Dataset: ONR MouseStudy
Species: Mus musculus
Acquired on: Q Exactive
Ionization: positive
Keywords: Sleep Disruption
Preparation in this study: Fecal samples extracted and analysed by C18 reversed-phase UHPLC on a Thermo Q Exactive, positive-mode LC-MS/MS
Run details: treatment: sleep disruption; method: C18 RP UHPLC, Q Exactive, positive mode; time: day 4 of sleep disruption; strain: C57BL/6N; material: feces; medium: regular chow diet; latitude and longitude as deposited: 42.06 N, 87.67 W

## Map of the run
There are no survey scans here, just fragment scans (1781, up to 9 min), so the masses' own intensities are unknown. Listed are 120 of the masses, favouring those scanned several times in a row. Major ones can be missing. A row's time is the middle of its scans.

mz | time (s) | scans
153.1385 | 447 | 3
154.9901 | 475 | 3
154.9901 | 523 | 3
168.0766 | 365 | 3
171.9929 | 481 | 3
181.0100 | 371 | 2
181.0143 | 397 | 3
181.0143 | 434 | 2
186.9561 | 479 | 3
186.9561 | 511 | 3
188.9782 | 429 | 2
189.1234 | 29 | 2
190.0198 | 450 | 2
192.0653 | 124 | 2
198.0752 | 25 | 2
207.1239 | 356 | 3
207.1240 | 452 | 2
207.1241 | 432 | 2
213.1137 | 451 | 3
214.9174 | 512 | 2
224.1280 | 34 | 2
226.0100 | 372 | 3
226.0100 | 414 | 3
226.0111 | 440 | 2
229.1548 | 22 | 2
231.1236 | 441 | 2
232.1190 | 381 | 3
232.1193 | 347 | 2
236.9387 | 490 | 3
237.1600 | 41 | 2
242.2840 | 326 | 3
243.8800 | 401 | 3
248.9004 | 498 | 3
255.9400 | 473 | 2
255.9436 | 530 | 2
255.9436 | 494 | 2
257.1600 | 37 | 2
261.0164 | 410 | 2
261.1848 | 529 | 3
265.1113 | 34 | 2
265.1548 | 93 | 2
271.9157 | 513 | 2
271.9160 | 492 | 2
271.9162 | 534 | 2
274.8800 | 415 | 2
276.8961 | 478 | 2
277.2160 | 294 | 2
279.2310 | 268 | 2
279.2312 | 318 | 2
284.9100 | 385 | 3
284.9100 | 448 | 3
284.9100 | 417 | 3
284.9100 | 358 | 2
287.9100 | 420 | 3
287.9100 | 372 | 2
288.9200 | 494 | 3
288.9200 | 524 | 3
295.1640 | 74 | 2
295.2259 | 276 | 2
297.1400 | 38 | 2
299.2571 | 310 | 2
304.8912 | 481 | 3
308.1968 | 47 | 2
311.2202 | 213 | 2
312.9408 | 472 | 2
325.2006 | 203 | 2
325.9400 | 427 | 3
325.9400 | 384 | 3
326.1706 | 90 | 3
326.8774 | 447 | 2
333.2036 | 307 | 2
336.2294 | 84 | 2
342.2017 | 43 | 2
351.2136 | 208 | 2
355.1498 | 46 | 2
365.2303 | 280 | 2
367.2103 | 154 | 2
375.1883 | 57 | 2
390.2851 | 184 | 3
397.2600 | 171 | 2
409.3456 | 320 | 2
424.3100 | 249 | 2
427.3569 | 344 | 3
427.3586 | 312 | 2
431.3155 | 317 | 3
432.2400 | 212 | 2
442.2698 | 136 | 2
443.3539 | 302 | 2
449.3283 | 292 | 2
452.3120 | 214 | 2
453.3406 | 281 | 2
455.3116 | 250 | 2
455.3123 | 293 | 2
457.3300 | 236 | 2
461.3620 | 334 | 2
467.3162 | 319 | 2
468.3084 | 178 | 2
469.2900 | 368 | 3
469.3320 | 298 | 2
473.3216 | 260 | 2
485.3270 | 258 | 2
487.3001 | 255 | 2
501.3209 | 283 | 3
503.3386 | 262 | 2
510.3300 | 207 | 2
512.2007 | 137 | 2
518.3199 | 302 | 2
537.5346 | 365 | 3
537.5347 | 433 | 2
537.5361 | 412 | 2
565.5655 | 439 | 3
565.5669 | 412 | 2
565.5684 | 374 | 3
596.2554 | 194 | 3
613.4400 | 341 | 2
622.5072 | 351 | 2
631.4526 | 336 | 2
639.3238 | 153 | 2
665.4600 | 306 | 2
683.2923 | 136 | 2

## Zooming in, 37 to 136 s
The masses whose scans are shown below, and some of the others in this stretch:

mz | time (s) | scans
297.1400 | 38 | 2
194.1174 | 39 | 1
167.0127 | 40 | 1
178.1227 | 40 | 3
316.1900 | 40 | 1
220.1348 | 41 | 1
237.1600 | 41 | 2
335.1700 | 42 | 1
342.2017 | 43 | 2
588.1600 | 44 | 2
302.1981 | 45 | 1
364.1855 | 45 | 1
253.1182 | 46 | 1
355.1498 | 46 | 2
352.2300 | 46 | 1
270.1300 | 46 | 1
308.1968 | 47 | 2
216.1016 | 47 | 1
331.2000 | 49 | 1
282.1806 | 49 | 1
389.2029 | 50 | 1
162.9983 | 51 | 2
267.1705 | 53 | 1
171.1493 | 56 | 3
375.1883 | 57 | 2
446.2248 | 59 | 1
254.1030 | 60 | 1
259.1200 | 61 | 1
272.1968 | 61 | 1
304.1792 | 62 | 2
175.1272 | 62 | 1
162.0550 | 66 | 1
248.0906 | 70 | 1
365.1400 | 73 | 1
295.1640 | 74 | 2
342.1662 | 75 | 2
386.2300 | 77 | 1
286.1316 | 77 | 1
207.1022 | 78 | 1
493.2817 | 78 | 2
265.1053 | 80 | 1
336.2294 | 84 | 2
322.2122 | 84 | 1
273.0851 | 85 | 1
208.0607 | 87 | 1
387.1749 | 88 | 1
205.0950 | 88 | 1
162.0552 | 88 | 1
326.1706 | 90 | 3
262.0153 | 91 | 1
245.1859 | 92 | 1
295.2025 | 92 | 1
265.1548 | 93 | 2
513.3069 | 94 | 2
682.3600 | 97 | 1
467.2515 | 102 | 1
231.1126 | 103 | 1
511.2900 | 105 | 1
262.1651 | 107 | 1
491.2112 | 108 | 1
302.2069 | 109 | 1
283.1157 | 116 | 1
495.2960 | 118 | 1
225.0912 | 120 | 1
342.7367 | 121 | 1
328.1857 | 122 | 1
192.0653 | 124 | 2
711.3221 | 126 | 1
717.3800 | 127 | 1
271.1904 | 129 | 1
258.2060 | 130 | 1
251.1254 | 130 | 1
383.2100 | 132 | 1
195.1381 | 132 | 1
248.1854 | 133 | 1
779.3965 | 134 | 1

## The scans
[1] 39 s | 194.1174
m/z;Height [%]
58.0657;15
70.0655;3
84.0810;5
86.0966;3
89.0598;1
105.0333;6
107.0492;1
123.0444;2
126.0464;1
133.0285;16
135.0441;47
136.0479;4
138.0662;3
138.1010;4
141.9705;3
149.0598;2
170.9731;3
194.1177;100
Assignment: C11H16NO2+; most likely C11H15NO2 as [M+H]+. No structure assigned. Estimated probability 0.85.
Structure candidates, most likely first:
3,4-Methylenedioxy-N-methylamphetamine (MDMA), CNC(C)Cc1ccc2c(c1)OCO2 as [M+H]+: 17%
(3-carboxyphenyl)methyl-trimethylazanium, C[N+](C)(C)Cc1cccc(C(=O)O)c1 as [M]+: 4%
1,3-Benzodioxolylbutanamine, CCC(N)Cc1ccc2c(c1)OCO2 as [M+H]+: 3%
other: 76%

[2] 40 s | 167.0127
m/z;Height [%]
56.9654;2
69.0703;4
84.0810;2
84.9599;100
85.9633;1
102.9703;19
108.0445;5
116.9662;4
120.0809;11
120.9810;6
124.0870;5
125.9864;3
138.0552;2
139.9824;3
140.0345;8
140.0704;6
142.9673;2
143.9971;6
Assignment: Reads as calcium adduct ion (CaC5H7N2O2+). Estimated probability 0.86.

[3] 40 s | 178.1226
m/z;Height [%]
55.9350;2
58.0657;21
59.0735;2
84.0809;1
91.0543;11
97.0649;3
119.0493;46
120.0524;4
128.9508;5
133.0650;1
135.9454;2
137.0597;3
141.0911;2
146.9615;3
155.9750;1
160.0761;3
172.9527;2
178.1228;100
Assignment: [M]+ of C11H16NO; a weak lead is trimethyl(phenacyl)azanium, C[N+](C)(C)CC(=O)c1ccccc1 or something close to it. Estimated probability 0.51.
Structure candidates for C11H16NO [M]+, most likely first:
trimethyl(phenacyl)azanium, C[N+](C)(C)CC(=O)c1ccccc1: 44%
other: 56%

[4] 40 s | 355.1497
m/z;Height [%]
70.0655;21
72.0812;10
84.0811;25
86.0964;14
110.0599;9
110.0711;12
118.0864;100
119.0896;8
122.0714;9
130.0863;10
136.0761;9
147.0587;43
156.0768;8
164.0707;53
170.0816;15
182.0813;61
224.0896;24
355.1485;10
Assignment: C16H23N2O7+; most likely C16H22N2O7 as [M+H]+. No structure assigned. This scan alone may not settle the call. Estimated probability 0.73.

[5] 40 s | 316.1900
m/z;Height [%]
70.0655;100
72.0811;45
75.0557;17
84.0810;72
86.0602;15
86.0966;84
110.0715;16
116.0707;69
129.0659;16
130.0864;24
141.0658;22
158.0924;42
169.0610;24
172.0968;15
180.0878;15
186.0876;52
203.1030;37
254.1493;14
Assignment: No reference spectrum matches. No formula scored well. Small ions: 116.0707 C5H10NO2+, 86.0966 C5H12N+, 84.0810 C5H10N+, 72.0811 C4H10N+, 70.0655 C4H8N+.

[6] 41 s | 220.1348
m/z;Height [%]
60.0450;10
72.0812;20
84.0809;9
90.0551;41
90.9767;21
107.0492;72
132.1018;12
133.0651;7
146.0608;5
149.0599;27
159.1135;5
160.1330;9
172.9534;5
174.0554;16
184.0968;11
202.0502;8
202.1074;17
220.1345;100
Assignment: Ion formula probably C13H18NO2+. This spectrum alone may not be enough to confirm it. Estimated probability 0.54.

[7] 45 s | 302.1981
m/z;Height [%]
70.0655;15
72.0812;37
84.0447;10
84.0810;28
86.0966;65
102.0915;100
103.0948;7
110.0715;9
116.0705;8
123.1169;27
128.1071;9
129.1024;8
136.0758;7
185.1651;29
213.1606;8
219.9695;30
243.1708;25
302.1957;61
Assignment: Ion formula probably C15H28NO5+. This scan alone may not settle the call. Estimated probability 0.72.
Structure candidates for C15H27NO5 [M+H]+, most likely first:
CC1(C)CC(OC(=O)CCC(=O)O)CC(C)(C)N1CCO: 40%
CC1(C)CC(O)CC(C)(C)N1CCOC(=O)CCC(=O)O: 3%
other: 57%

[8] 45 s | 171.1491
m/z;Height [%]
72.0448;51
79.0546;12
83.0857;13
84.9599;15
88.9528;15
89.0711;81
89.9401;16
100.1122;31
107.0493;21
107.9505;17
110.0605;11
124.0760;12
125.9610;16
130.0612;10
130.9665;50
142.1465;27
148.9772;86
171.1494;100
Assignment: C9H19N2O+; most likely C9H18N2O as [M+H]+. No structure assigned.

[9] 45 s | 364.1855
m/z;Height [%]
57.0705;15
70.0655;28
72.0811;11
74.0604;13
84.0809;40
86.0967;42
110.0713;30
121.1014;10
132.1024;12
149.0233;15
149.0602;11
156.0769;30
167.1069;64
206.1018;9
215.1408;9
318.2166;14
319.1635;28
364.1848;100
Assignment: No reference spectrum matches. Ranked ion formulas (unconfirmed): C18H26N3O5+ 0.21. Losses from the precursor: CH3NO to 319.1635. Small ions: 86.0967 C5H12N+, 84.0809 C5H10N+, 74.0604 C3H8NO+, 70.0655 C4H8N+, 57.0705 C4H9+.

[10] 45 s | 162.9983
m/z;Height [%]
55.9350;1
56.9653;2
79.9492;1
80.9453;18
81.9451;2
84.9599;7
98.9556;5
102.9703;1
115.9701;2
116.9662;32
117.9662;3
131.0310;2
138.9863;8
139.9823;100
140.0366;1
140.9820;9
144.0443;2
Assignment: Likely inorganic or metal-containing ion. Estimated probability 0.80.

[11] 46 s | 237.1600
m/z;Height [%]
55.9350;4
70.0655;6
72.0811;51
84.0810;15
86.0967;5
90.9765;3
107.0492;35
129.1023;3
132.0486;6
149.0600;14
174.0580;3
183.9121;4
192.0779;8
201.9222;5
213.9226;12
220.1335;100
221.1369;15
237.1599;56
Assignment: [M+H]+ of C13H20N2O2; best candidate, uncertain: N-(4-aminobutyl)-3-(4-hydroxyphenyl)propanimidic acid, NCCCCNC(=O)CCc1ccc(O)cc1. Estimated probability 0.60.
Structure candidates for C13H20N2O2 [M+H]+, most likely first:
N-(4-aminobutyl)-3-(4-hydroxyphenyl)propanimidic acid, NCCCCNC(=O)CCc1ccc(O)cc1: 60%
N-(4-aminobutyl)-3-(2-hydroxyphenyl)propanamide, NCCCCNC(=O)CCc1ccccc1O: 5%
other: 35%

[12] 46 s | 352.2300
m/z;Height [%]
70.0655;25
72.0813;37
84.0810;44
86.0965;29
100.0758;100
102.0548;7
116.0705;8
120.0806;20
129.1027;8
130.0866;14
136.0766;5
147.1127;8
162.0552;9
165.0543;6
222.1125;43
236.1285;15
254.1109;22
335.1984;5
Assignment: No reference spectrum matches. No formula scored well. Small ions: 120.0806 C8H10N+, 86.0965 C5H12N+, 84.0810 C5H10N+, 72.0813 C4H10N+, 70.0655 C4H8N+.

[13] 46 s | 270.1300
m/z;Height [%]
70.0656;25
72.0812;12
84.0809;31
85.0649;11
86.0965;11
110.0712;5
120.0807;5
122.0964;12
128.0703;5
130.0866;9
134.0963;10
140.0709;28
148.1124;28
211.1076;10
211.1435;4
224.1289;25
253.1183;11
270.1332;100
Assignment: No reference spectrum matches. No formula scored well. Small ions: 134.0963 C9H12N+, 86.0965 C5H12N+, 84.0809 C5H10N+, 72.0812 C4H10N+, 70.0656 C4H8N+.

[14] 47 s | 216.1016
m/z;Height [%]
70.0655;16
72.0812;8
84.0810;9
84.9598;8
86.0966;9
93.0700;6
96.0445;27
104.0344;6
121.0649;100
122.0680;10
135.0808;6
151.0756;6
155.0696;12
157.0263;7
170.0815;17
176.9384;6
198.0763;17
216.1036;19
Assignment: C13H14NO2+; most likely C13H13NO2 as [M+H]+. No structure assigned. Estimated probability 0.80.

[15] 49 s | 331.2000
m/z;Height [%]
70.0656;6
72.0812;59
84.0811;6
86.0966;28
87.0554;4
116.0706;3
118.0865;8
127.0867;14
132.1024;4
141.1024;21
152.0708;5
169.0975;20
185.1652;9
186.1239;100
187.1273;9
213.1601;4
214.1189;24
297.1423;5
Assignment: [M+H]+ of C14H26N4O5; a weak lead is Asn-Val-Val, CC(C)C(NC(=O)C(NC(=O)C(N)CC(N)=O)C(C)C)C(=O)O or something close to it. Estimated probability 0.52.
Structure candidates for C14H26N4O5 [M+H]+, most likely first:
Asn-Val-Val, CC(C)C(NC(=O)C(NC(=O)C(N)CC(N)=O)C(C)C)C(=O)O: 37%
other: 63%

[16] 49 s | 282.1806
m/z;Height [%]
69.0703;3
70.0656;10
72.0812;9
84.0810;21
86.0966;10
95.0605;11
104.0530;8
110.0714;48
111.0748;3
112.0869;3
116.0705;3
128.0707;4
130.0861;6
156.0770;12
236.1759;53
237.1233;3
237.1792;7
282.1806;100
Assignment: Likely 3-(1H-imidazol-5-yl)-2-(octanoylamino)propanoic acid, CCCCCCCC(=O)NC(Cc1cnc[nH]1)C(=O)O or a close isomer (C14H23N3O3, [M+H]+). Estimated probability 0.76.
Structure candidates for C14H23N3O3 [M+H]+, most likely first:
3-(1H-imidazol-5-yl)-2-(octanoylamino)propanoic acid, CCCCCCCC(=O)NC(Cc1cnc[nH]1)C(=O)O: 20%
other: 80%

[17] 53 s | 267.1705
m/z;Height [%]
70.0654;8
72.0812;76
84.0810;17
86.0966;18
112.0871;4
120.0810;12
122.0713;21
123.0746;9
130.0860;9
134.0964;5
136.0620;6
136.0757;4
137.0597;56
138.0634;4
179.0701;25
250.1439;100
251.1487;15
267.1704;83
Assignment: [M+H]+ of C14H22N2O3; best candidate, uncertain: COc1cc(CCC(=O)NCCCCN)ccc1O. Estimated probability 0.60. Likely class: Phenols.
Structure candidates for C14H22N2O3 [M+H]+, most likely first:
COc1cc(CCC(=O)NCCCCN)ccc1O: 60%
COc1ccc(CCC(=O)NCCCCN)cc1O (in silico): 4%
other: 36%

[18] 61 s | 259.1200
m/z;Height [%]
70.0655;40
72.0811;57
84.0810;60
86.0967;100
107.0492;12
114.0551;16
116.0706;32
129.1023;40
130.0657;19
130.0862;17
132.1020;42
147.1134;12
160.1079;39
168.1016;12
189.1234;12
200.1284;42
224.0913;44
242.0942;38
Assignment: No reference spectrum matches. Ranked ion formulas (unconfirmed): C13H15N4O2+ 0.31. Losses from the precursor: NH3 to 242.0942. Small ions: 116.0706 C5H10NO2+, 86.0967 C5H12N+, 84.0810 C5H10N+, 72.0811 C4H10N+, 70.0655 C4H8N+.

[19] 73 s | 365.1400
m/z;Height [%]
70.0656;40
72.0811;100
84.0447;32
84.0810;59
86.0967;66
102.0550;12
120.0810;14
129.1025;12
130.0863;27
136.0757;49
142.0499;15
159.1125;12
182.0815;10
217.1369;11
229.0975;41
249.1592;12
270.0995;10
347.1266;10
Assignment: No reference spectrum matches. No formula scored well. Small ions: 86.0967 C5H12N+, 84.0810 C5H10N+, 84.0447 C4H6NO+, 72.0811 C4H10N+, 70.0656 C4H8N+.

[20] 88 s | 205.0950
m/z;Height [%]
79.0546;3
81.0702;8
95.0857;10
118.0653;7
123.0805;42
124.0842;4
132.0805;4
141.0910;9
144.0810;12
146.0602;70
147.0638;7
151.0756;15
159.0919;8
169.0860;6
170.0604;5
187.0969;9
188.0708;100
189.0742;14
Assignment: [M+H]+ of C11H12N2O2; best candidate, uncertain: Tryptophan, NC(Cc1c[nH]c2ccccc12)C(=O)O. Estimated probability 0.51.
Structure candidates for C11H12N2O2 [M+H]+, most likely first:
Tryptophan, NC(Cc1c[nH]c2ccccc12)C(=O)O: 51%
2-(1H-indol-3-ylmethylamino)acetic acid, O=C(O)CNCc1c[nH]c2ccccc12: 10%
other: 39%

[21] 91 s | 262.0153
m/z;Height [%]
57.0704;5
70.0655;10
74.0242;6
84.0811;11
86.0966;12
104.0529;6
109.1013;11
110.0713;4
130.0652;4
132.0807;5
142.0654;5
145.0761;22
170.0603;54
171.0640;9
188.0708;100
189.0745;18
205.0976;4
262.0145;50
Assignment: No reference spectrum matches. No formula scored well. Small ions: 74.0242 C2H4NO2+, 57.0704 C4H9+.

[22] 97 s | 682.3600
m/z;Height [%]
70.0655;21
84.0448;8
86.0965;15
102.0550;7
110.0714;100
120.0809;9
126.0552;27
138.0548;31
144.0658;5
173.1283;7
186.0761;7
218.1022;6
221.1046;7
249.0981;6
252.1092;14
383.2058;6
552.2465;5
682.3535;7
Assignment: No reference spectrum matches. No formula scored well. Small ions: 120.0809 C8H10N+, 102.0550 C4H8NO2+, 86.0965 C5H12N+, 84.0448 C4H6NO+, 70.0655 C4H8N+.

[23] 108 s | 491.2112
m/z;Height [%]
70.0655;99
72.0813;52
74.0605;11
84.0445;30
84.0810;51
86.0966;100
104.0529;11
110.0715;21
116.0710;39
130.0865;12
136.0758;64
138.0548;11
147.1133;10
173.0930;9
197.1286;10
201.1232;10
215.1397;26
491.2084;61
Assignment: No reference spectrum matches. No formula scored well. Small ions: 116.0710 C5H10NO2+, 86.0966 C5H12N+, 84.0810 C5H10N+, 72.0813 C4H10N+, 70.0655 C4H8N+.

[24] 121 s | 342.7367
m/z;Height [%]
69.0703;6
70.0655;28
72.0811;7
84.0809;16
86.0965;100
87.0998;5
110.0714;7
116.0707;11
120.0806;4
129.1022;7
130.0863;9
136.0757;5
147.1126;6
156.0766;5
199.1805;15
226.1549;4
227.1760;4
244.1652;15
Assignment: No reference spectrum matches. No formula scored well. Small ions: 116.0707 C5H10NO2+, 86.0965 C5H12N+, 84.0809 C5H10N+, 72.0811 C4H10N+, 70.0655 C4H8N+.

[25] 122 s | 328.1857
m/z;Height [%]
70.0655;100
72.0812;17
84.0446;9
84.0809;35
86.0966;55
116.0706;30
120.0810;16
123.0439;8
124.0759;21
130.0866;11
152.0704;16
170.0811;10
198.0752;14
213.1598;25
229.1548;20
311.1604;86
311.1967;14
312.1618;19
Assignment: Composition C15H26N3O5+; not identified further. Estimated probability 0.92.

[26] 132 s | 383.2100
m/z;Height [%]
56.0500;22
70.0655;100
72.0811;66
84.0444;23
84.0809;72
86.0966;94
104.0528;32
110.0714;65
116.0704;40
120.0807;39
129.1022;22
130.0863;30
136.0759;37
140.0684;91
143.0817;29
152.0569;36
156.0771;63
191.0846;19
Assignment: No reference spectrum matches. Ranked ion formulas (unconfirmed): C18H31N4O3S+ 0.18. Small ions: 116.0704 C5H10NO2+, 86.0966 C5H12N+, 84.0809 C5H10N+, 72.0811 C4H10N+, 70.0655 C4H8N+.

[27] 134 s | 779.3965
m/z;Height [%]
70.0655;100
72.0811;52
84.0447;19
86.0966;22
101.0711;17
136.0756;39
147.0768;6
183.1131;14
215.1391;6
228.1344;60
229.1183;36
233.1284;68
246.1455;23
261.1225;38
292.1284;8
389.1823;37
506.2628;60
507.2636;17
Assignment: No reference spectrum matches. No formula scored well. Small ions: 101.0711 C4H9N2O+, 86.0966 C5H12N+, 84.0447 C4H6NO+, 72.0811 C4H10N+, 70.0655 C4H8N+.

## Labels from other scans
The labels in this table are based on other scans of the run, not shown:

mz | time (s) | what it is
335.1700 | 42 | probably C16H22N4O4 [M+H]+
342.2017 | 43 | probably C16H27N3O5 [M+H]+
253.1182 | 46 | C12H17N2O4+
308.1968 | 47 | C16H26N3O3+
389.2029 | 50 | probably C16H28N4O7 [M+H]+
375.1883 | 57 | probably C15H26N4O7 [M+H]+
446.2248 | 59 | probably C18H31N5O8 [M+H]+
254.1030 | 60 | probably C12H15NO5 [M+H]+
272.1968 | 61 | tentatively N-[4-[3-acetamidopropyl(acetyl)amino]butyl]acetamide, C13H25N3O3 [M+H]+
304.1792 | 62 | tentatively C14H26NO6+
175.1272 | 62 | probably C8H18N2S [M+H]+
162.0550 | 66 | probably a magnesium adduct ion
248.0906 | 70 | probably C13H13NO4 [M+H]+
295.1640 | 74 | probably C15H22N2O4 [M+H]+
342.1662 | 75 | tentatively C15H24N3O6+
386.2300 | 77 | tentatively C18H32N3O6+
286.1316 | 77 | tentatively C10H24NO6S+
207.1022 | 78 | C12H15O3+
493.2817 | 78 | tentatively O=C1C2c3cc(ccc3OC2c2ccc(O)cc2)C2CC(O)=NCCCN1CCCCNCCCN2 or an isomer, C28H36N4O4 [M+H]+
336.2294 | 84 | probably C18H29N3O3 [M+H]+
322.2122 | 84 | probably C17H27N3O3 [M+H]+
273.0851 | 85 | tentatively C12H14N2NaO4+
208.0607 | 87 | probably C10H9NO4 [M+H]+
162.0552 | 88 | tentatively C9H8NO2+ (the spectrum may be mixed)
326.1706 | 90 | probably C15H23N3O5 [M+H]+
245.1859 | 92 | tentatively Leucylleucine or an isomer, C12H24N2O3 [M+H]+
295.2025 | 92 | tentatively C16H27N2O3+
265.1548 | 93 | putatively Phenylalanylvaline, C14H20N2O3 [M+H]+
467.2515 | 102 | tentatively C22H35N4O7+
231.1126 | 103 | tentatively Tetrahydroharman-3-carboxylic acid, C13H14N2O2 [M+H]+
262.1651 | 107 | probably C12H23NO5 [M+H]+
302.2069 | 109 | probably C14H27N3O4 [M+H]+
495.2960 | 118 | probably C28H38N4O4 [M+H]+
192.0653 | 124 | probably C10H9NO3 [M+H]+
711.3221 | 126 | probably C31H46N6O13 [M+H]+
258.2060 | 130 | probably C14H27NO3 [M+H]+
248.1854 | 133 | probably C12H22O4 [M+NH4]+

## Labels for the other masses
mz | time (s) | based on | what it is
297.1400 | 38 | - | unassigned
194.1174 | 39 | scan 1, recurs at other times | probably C11H15NO2 [M+H]+ (perhaps background, or a peak's tail)
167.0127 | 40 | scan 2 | probably a calcium adduct ion
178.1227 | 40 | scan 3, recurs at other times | tentatively trimethyl(phenacyl)azanium or an isomer, C11H16NO [M]+ (perhaps background, or a peak's tail)
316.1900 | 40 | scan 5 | unassigned
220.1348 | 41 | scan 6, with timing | probably [M+H-NH3]+ of the molecule that gives 237.1600 (C13H20N2O2)
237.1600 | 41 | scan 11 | tentatively N-(4-aminobutyl)-3-(4-hydroxyphenyl)propanimidic acid, C13H20N2O2 [M+H]+
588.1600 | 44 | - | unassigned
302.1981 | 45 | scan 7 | tentatively C15H28NO5+
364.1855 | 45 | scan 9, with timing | probably [M+Na]+ of the molecule that gives 342.2017 (C16H27N3O5)
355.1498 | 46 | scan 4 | probably C16H22N2O7 [M+H]+
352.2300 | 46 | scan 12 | unassigned
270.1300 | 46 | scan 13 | unassigned
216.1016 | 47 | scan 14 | probably C13H13NO2 [M+H]+
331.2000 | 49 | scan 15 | tentatively Asn-Val-Val or an isomer, C14H26N4O5 [M+H]+
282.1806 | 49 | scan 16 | likely 3-(1H-imidazol-5-yl)-2-(octanoylamino)propanoic acid or an isomer, C14H23N3O3 [M+H]+
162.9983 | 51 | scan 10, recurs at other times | probably an inorganic or metal-containing ion (perhaps background, or a peak's tail)
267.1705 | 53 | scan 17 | tentatively COc1cc(CCC(=O)NCCCCN)ccc1O, C14H22N2O3 [M+H]+
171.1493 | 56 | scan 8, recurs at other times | probably C9H18N2O [M+H]+ (perhaps background, or a peak's tail)
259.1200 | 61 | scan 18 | unassigned
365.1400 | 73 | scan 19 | unassigned
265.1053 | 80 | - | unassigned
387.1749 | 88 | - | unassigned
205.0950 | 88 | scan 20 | tentatively Tryptophan, C11H12N2O2 [M+H]+
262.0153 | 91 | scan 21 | unassigned
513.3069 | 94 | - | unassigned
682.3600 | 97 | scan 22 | unassigned
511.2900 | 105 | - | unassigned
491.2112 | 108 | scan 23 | unassigned
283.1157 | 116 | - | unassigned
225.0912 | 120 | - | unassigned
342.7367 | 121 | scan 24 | unassigned
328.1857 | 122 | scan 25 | C15H26N3O5+
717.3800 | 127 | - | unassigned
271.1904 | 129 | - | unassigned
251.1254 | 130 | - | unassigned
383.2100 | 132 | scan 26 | unassigned
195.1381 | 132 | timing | probably [M+H-2H2O]+ of the molecule that gives 248.1854 (C12H22O4)
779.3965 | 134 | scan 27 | unassigned

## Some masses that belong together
- At 41 s, 2 masses probably come from one molecule, tentatively N-(4-aminobutyl)-3-(4-hydroxyphenyl)propanimidic acid (C13H20N2O2): 237.1600 [M+H]+ and 220.1348 [M+H-NH3]+.
- At 43 s, 2 masses probably come from one molecule, C16H27N3O5: 342.2017 [M+H]+ and 364.1855 [M+Na]+.
- At 133 s, 2 masses probably come from one molecule, C12H22O4: 248.1854 [M+NH4]+ and 195.1381 [M+H-2H2O]+.